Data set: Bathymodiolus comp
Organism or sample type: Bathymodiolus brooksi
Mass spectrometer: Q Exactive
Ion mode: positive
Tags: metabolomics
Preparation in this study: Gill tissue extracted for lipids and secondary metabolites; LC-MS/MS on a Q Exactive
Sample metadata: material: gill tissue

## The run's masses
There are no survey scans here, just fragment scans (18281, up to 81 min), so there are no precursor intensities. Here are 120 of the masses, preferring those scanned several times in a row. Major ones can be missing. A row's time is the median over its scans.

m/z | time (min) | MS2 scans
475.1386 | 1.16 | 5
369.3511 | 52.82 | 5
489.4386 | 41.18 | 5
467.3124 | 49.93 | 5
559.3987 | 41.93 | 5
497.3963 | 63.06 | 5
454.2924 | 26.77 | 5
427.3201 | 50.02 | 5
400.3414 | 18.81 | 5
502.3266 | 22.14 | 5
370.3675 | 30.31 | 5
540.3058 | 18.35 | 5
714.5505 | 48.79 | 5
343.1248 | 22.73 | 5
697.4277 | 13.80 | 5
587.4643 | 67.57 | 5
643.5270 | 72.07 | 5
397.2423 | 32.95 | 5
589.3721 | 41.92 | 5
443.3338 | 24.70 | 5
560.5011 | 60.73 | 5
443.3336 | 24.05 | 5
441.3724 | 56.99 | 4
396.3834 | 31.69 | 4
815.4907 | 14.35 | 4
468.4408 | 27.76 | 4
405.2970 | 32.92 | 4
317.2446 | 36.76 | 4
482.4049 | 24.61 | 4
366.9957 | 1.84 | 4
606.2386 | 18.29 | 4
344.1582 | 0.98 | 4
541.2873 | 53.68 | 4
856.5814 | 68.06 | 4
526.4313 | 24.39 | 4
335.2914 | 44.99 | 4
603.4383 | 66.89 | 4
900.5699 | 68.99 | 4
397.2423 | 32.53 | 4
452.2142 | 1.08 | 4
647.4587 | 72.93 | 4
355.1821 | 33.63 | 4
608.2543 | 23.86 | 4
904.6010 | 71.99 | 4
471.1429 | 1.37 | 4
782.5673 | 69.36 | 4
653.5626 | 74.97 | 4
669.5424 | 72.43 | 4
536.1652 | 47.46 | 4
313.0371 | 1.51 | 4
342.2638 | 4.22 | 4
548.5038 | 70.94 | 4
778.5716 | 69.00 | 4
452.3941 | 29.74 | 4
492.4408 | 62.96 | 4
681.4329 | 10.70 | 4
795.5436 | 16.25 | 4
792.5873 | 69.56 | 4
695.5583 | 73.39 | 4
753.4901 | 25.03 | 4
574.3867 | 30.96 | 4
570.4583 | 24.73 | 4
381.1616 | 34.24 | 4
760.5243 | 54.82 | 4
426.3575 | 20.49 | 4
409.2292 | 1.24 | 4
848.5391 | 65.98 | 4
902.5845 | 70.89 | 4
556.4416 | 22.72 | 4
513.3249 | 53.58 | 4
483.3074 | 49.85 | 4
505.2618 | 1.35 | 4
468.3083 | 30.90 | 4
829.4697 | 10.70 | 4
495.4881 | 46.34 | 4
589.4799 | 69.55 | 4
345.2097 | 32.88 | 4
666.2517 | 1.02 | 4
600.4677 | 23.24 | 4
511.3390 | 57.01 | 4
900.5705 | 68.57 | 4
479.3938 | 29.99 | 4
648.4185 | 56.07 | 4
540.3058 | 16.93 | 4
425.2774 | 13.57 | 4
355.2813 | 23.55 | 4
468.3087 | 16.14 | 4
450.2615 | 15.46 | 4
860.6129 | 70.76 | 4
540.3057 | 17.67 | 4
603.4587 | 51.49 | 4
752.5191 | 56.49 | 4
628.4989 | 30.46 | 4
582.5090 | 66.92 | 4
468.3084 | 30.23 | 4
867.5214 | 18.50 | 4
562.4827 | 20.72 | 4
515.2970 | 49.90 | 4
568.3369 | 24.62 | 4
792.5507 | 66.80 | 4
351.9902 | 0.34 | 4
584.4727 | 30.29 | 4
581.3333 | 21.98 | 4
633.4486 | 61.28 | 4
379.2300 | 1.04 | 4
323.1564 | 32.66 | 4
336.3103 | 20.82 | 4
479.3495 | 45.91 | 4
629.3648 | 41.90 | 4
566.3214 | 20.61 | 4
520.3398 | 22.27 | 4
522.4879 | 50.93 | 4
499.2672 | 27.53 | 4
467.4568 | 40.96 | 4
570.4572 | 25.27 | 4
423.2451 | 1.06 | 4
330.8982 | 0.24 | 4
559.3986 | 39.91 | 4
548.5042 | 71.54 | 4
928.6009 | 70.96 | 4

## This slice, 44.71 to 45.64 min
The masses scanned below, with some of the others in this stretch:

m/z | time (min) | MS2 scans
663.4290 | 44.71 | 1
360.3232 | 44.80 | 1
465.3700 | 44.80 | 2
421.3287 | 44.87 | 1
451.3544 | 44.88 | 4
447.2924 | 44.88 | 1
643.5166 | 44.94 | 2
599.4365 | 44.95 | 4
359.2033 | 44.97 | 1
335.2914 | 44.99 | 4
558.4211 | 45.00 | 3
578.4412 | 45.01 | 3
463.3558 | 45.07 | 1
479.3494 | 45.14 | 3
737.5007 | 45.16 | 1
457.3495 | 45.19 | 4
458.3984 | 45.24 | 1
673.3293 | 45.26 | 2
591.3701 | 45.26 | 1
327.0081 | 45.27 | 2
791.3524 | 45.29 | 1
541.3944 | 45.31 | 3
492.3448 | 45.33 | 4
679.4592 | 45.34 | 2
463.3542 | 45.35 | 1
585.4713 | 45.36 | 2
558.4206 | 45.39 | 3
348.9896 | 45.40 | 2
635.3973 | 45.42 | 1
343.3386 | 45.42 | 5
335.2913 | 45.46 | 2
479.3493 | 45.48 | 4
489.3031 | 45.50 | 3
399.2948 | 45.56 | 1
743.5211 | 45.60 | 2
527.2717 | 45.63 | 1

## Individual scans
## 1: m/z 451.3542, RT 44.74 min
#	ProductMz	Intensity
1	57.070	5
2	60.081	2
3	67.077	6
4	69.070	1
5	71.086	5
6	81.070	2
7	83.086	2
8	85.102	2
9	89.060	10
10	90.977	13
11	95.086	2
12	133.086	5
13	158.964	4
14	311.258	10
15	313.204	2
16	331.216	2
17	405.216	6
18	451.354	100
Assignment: By mass alone: 133.086 C6H13O3+, 95.086 C7H11+, 89.060 C4H9O2+, 85.102 C6H13+, 83.086 C6H11+, 81.070 C6H9+, 71.086 C5H11+, 69.070 C5H9+, 60.081 C3H10N+, 57.070 C4H9+.

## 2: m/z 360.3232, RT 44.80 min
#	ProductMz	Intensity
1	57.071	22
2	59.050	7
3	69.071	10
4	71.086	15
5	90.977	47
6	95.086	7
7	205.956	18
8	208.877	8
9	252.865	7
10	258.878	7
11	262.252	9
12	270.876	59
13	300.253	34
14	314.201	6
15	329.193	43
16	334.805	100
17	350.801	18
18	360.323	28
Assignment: The ion is C22H43NNaO+. Another ion of the same compound would help confirm this.

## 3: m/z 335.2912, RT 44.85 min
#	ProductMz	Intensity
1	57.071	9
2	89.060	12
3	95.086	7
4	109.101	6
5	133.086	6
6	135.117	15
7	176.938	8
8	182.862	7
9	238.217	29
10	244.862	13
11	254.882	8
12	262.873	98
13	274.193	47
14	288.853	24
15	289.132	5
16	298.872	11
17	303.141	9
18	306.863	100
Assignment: By mass alone: 135.117 C10H15+, 109.101 C8H13+, 95.086 C7H11+, 89.060 C4H9O2+.

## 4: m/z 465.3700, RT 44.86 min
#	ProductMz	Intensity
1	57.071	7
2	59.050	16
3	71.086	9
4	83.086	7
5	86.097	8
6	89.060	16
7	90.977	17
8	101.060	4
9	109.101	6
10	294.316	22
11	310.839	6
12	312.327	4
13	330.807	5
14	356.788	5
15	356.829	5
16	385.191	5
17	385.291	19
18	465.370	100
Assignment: By mass alone: 109.101 C8H13+, 101.060 C5H9O2+, 89.060 C4H9O2+, 86.097 C5H12N+, 83.086 C6H11+, 71.086 C5H11+, 59.050 C3H7O+.

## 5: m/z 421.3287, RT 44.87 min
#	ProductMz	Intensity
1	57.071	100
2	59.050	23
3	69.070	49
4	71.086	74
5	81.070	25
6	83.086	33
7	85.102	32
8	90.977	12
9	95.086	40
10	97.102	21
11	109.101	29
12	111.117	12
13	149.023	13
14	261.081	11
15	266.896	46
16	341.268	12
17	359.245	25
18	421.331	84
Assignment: By mass alone: 111.117 C8H15+, 109.101 C8H13+, 97.102 C7H13+, 95.086 C7H11+, 85.102 C6H13+, 83.086 C6H11+, 81.070 C6H9+, 71.086 C5H11+, 69.070 C5H9+.

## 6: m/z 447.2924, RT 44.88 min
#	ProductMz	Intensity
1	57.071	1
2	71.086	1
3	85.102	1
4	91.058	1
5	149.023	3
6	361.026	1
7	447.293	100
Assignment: The ion is C21H44NaO8+. Another ion of the same compound would help confirm this.

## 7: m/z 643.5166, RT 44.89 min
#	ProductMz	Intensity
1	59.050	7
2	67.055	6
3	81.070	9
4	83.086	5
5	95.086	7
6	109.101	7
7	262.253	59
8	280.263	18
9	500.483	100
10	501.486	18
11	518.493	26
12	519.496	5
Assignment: Tentatively CCCCCCCCCC=CCCC=CC(O)C(COP(=O)(O)CCN)NC(=O)CCCCCCCCCCCCCCC or a related isomer (C36H71N2O5P, [M+H]+). Likely class: Sphingolipids.
Structure candidates for C36H71N2O5P [M+H]+, most likely first:
  CCCCCCCCCC=CCCC=CC(O)C(COP(=O)(O)CCN)NC(=O)CCCCCCCCCCCCCCC, p=38%
  not listed, p=62%
Peaks:
  m/z 59.050 C3H7O+
  m/z 67.055 C5H7+
  m/z 81.070 C6H9+
  m/z 83.086 C6H11+
  m/z 95.086 C7H11+
  m/z 109.101 C8H13+
  m/z 280.263 C18H34NO+
  m/z 500.483 C34H62NO+
  m/z 518.493 C34H64NO2+

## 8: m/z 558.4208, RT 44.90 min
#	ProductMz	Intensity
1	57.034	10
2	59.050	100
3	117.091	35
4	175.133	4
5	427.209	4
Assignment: [M+NH4]+ of C27H56O10; best candidate, uncertain: PPG (9), CC(O)COC(C)COC(C)COC(C)COC(C)COC(C)COC(C)COC(C)COC(C)CO. Likely class: Organooxygen compounds.
Structure candidates for C27H56O10 [M+NH4]+, most likely first:
  PPG (9), CC(O)COC(C)COC(C)COC(C)COC(C)COC(C)COC(C)COC(C)COC(C)CO, p=57%
  not listed, p=43%
Peaks:
  m/z 57.034 C3H5O+
  m/z 59.050 C3H7O+
  m/z 117.091 C6H13O2+
  m/z 175.133 C9H19O3+

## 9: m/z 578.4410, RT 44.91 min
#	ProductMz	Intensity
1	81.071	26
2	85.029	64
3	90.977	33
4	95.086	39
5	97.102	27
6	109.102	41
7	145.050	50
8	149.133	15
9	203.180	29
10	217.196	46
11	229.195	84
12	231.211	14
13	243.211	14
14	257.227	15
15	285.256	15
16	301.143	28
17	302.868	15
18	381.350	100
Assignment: Ion C34H60NO6+, likely [M+NH4]+ of C34H56O6; structure open. Likely class: Steroids and steroid derivatives.
Peaks:
  m/z 81.071 C6H9+
  m/z 85.029 C4H5O2+
  m/z 95.086 C7H11+
  m/z 97.102 C7H13+
  m/z 109.102 C8H13+
  m/z 145.050 C6H9O4+
  m/z 149.133 C11H17+
  m/z 203.180 C15H23+
  m/z 217.196 C16H25+
  m/z 229.195 C17H25+
  m/z 231.211 C17H27+
  m/z 243.211 C18H27+
  m/z 257.227 C19H29+

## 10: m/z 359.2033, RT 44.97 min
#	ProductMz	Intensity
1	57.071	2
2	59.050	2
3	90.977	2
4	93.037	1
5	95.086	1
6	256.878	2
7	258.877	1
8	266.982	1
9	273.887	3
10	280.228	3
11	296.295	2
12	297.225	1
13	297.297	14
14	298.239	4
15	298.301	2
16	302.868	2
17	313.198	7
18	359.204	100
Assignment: Mass differences fit CH2O2 to 313.198. By mass alone: 95.086 C7H11+, 59.050 C3H7O+, 57.071 C4H9+.

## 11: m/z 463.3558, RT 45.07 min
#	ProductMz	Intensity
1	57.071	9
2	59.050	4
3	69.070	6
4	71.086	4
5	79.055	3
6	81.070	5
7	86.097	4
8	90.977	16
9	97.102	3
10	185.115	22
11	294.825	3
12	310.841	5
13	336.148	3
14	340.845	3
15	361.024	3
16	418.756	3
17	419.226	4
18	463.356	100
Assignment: By mass alone: 97.102 C7H13+, 86.097 C5H12N+, 81.070 C6H9+, 79.055 C6H7+, 71.086 C5H11+, 69.070 C5H9+, 59.050 C3H7O+.

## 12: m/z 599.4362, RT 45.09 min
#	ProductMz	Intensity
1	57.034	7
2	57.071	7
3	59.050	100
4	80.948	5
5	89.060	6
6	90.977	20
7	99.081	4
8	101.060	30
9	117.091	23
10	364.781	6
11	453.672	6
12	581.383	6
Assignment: Tentatively CC(O)COC(C)COC(C)COC(C)COC(C)COCC(C)OCC(C)OCC(C)OCC(C)OCC(C)O or a related isomer (C30H62O11, [M+H]+). Likely class: Organooxygen compounds.
Peaks:
  m/z 57.034 C3H5O+
  m/z 57.071 C4H9+
  m/z 59.050 C3H7O+
  m/z 89.060 C4H9O2+
  m/z 99.081 C6H11O+
  m/z 101.060 C5H9O2+
  m/z 117.091 C6H13O2+

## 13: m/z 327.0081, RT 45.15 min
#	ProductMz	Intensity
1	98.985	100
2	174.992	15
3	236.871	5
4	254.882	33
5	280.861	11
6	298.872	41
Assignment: Ion formula probably C9H19Cl3O4P+.

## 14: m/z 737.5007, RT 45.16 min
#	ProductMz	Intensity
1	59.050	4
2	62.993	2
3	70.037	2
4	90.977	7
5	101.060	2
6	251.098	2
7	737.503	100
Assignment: Ion formula probably C36H74NaO13+. Another ion of the same compound would help confirm this.

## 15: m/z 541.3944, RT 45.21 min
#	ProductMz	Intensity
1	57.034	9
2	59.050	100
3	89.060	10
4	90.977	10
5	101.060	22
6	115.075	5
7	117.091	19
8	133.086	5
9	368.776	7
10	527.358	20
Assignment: [M+H]+ of C27H56O10; best candidate, uncertain: PPG (9), CC(O)COC(C)COC(C)COC(C)COC(C)COC(C)COC(C)COC(C)COC(C)CO. Likely class: Organooxygen compounds.
Structure candidates for C27H56O10 [M+H]+, most likely first:
  PPG (9), CC(O)COC(C)COC(C)COC(C)COC(C)COC(C)COC(C)COC(C)COC(C)CO, p=61%
  not listed, p=39%
Peaks:
  m/z 57.034 C3H5O+
  m/z 59.050 C3H7O+
  m/z 89.060 C4H9O2+
  m/z 101.060 C5H9O2+
  m/z 115.075 C6H11O2+
  m/z 117.091 C6H13O2+
  m/z 133.086 C6H13O3+

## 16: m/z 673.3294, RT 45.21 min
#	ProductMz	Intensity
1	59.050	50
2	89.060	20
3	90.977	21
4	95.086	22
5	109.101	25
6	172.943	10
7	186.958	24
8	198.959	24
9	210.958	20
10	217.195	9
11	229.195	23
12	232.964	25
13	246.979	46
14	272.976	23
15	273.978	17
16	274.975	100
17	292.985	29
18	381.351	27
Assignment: By mass alone: 109.101 C8H13+, 95.086 C7H11+, 89.060 C4H9O2+, 59.050 C3H7O+.

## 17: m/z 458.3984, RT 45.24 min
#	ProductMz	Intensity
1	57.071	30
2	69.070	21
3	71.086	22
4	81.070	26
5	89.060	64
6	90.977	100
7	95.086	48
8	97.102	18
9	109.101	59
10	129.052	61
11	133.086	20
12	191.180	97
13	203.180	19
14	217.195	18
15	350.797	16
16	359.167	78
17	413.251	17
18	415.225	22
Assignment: By mass alone: 133.086 C6H13O3+, 109.101 C8H13+, 95.086 C7H11+, 89.060 C4H9O2+, 81.070 C6H9+, 71.086 C5H11+, 69.070 C5H9+, 57.071 C4H9+.

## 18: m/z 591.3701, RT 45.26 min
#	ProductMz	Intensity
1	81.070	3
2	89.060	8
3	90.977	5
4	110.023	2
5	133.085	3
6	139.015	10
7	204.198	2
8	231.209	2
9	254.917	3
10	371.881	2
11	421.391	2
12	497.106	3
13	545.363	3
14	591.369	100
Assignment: By mass alone: 89.060 C4H9O2+, 81.070 C6H9+.

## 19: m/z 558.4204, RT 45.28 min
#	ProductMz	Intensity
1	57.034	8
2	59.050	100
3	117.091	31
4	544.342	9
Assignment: [M+NH4]+ of C27H56O10; best candidate, uncertain: PPG (9), CC(O)COC(C)COC(C)COC(C)COC(C)COC(C)COC(C)COC(C)COC(C)CO. Likely class: Organooxygen compounds.
Structure candidates for C27H56O10 [M+NH4]+, most likely first:
  PPG (9), CC(O)COC(C)COC(C)COC(C)COC(C)COC(C)COC(C)COC(C)COC(C)CO, p=57%
  not listed, p=43%
Peaks:
  m/z 57.034 C3H5O+
  m/z 59.050 C3H7O+
  m/z 117.091 C6H13O2+

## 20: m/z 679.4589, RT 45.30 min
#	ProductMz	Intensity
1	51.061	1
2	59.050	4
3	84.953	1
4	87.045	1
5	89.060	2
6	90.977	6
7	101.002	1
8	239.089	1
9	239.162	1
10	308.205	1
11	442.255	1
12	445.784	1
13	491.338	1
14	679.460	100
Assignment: The ion is C33H68NaO12+. Another ion of the same compound would help confirm this.

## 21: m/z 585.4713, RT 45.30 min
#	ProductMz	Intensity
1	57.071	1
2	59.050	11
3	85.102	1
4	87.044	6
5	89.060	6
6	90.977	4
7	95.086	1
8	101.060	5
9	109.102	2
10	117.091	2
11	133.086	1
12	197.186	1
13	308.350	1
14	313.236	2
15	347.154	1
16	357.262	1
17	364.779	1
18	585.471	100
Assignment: By mass alone: 133.086 C6H13O3+, 117.091 C6H13O2+, 109.102 C8H13+, 101.060 C5H9O2+, 95.086 C7H11+, 89.060 C4H9O2+, 87.044 C4H7O2+, 85.102 C6H13+, 57.071 C4H9+.

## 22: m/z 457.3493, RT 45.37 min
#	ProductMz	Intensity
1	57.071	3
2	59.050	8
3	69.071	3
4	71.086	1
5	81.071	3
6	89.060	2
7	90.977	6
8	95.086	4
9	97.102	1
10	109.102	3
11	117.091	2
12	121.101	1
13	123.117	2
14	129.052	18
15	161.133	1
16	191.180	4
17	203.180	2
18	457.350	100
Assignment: By mass alone: 161.133 C12H17+, 123.117 C9H15+, 121.101 C9H13+, 117.091 C6H13O2+, 109.102 C8H13+, 95.086 C7H11+, 89.060 C4H9O2+, 81.071 C6H9+.

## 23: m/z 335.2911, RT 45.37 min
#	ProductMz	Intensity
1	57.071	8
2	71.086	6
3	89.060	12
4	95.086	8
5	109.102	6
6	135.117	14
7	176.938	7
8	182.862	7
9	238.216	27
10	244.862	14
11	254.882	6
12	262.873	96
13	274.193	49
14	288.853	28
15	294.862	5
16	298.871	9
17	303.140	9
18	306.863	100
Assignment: By mass alone: 135.117 C10H15+, 109.102 C8H13+, 95.086 C7H11+, 89.060 C4H9O2+, 71.086 C5H11+.

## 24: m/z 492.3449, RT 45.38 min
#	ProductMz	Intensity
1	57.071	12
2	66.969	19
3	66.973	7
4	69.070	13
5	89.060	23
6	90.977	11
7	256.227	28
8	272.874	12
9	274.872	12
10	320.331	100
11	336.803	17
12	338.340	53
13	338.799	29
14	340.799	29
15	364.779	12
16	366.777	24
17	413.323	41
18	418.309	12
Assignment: Ion formula probably C25H51NO6P+. This scan alone may not settle the call.

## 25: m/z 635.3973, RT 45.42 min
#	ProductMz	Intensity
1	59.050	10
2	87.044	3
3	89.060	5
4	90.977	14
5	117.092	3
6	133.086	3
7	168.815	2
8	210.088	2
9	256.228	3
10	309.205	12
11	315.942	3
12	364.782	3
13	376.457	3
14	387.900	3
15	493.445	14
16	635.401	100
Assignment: By mass alone: 133.086 C6H13O3+, 117.092 C6H13O2+, 89.060 C4H9O2+, 87.044 C4H7O2+.

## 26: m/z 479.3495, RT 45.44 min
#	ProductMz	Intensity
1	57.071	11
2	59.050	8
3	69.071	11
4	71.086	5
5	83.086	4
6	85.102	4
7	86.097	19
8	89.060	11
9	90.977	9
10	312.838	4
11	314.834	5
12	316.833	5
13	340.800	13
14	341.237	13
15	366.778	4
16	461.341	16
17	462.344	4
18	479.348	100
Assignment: Mass differences fit H2O to 461.341. By mass alone: 89.060 C4H9O2+, 86.097 C5H12N+, 85.102 C6H13+, 83.086 C6H11+, 69.071 C5H9+.

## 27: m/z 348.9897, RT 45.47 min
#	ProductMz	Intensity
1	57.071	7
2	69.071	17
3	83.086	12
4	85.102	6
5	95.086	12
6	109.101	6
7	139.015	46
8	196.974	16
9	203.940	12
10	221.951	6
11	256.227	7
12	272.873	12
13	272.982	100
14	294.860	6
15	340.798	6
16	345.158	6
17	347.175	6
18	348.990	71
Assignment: Likely Tris(1-chloro-2-propyl)phosphate, CC(CCl)OP(=O)(OC(C)CCl)OC(C)CCl or a close isomer (C9H18Cl3O4P, [M+Na]+). Likely class: Organic phosphoric acids and derivatives.
Structure candidates for C9H18Cl3O4P [M+Na]+, most likely first:
  Tris(1-chloro-2-propyl)phosphate, CC(CCl)OP(=O)(OC(C)CCl)OC(C)CCl, p=30%
  Tris(3-chloropropyl) phosphate, O=P(OCCCCl)(OCCCCl)OCCCCl, p=5%
  bis(1-chloropropan-2-yl) 2-chloropropyl phosphate, CC(Cl)COP(=O)(OC(C)CCl)OC(C)CCl, p=4%
  Tris(2-chloropropyl) phosphate, CC(Cl)COP(=O)(OCC(C)Cl)OCC(C)Cl, p=3%
  not listed, p=58%
Peaks:
  m/z 57.071 C4H9+
  m/z 69.071 C5H9+
  m/z 83.086 C6H11+
  m/z 85.102 C6H13+
  m/z 95.086 C7H11+
  m/z 109.101 C8H13+
  m/z 348.990 precursor

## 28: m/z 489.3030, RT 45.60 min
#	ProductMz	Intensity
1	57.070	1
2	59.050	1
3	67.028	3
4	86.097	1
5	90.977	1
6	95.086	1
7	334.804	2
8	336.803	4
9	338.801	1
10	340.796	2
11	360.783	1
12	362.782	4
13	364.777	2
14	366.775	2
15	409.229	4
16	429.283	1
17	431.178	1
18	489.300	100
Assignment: Mass differences fit C2H4O2 to 429.283. By mass alone: 95.086 C7H11+, 86.097 C5H12N+, 59.050 C3H7O+, 57.070 C4H9+.

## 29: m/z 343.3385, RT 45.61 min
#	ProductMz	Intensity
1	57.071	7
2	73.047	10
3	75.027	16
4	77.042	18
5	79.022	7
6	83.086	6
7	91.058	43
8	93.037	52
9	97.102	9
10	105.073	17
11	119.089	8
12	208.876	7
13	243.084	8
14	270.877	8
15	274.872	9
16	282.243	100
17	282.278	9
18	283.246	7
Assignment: By mass alone: 97.102 C7H13+, 83.086 C6H11+.

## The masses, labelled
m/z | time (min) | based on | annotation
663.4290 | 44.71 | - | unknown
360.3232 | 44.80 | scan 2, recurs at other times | probably C22H43NNaO+ (perhaps background, or a peak's tail)
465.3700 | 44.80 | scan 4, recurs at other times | unknown (perhaps background, or a peak's tail)
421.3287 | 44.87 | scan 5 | unknown
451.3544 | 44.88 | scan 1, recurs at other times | unknown (perhaps background, or a peak's tail)
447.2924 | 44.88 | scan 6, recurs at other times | probably C21H44NaO8+ (perhaps background, or a peak's tail)
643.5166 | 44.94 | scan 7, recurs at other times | tentatively CCCCCCCCCC=CCCC=CC(O)C(COP(=O)(O)CCN)NC(=O)CCCCCCCCCCCCCCC or an isomer, C36H71N2O5P [M+H]+ (perhaps background, or a peak's tail)
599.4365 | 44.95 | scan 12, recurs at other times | tentatively CC(O)COC(C)COC(C)COC(C)COC(C)COCC(C)OCC(C)OCC(C)OCC(C)OCC(C)O or an isomer, C30H62O11 [M+H]+, usually a lab contaminant (perhaps background, or a peak's tail)
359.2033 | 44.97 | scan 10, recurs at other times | unknown (perhaps background, or a peak's tail)
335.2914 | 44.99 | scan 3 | unknown
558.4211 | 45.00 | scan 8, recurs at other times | tentatively PPG (9), C27H56O10 [M+NH4]+, usually a lab contaminant (perhaps background, or a peak's tail)
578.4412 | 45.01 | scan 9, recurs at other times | probably C34H56O6 [M+NH4]+ (perhaps background, or a peak's tail)
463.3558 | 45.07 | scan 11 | unknown
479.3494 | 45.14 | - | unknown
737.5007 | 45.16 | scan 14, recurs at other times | tentatively C36H74NaO13+ (perhaps background, or a peak's tail)
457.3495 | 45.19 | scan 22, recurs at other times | unknown (perhaps background, or a peak's tail)
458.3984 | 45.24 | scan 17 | unknown
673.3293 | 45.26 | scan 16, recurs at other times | unknown (perhaps background, or a peak's tail)
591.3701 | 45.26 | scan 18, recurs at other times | unknown (perhaps background, or a peak's tail)
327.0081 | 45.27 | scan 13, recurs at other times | tentatively C9H19Cl3O4P+ (perhaps background, or a peak's tail)
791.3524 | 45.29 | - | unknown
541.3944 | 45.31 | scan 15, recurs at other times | tentatively PPG (9), C27H56O10 [M+H]+, usually a lab contaminant (perhaps background, or a peak's tail)
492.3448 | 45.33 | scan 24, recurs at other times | tentatively C25H51NO6P+ (perhaps background, or a peak's tail)
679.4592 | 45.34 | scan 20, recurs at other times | probably C33H68NaO12+ (perhaps background, or a peak's tail)
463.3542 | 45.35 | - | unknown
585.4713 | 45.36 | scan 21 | unknown
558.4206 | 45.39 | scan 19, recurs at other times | tentatively PPG (9), C27H56O10 [M+NH4]+, usually a lab contaminant (perhaps background, or a peak's tail)
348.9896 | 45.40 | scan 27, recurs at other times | likely Tris(1-chloro-2-propyl)phosphate or an isomer, C9H18Cl3O4P [M+Na]+, usually a lab contaminant (perhaps background, or a peak's tail)
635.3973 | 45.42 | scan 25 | unknown
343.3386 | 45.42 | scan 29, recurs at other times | unknown (perhaps background, or a peak's tail)
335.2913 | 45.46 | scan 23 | unknown
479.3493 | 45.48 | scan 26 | unknown
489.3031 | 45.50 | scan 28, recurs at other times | unknown (perhaps background, or a peak's tail)
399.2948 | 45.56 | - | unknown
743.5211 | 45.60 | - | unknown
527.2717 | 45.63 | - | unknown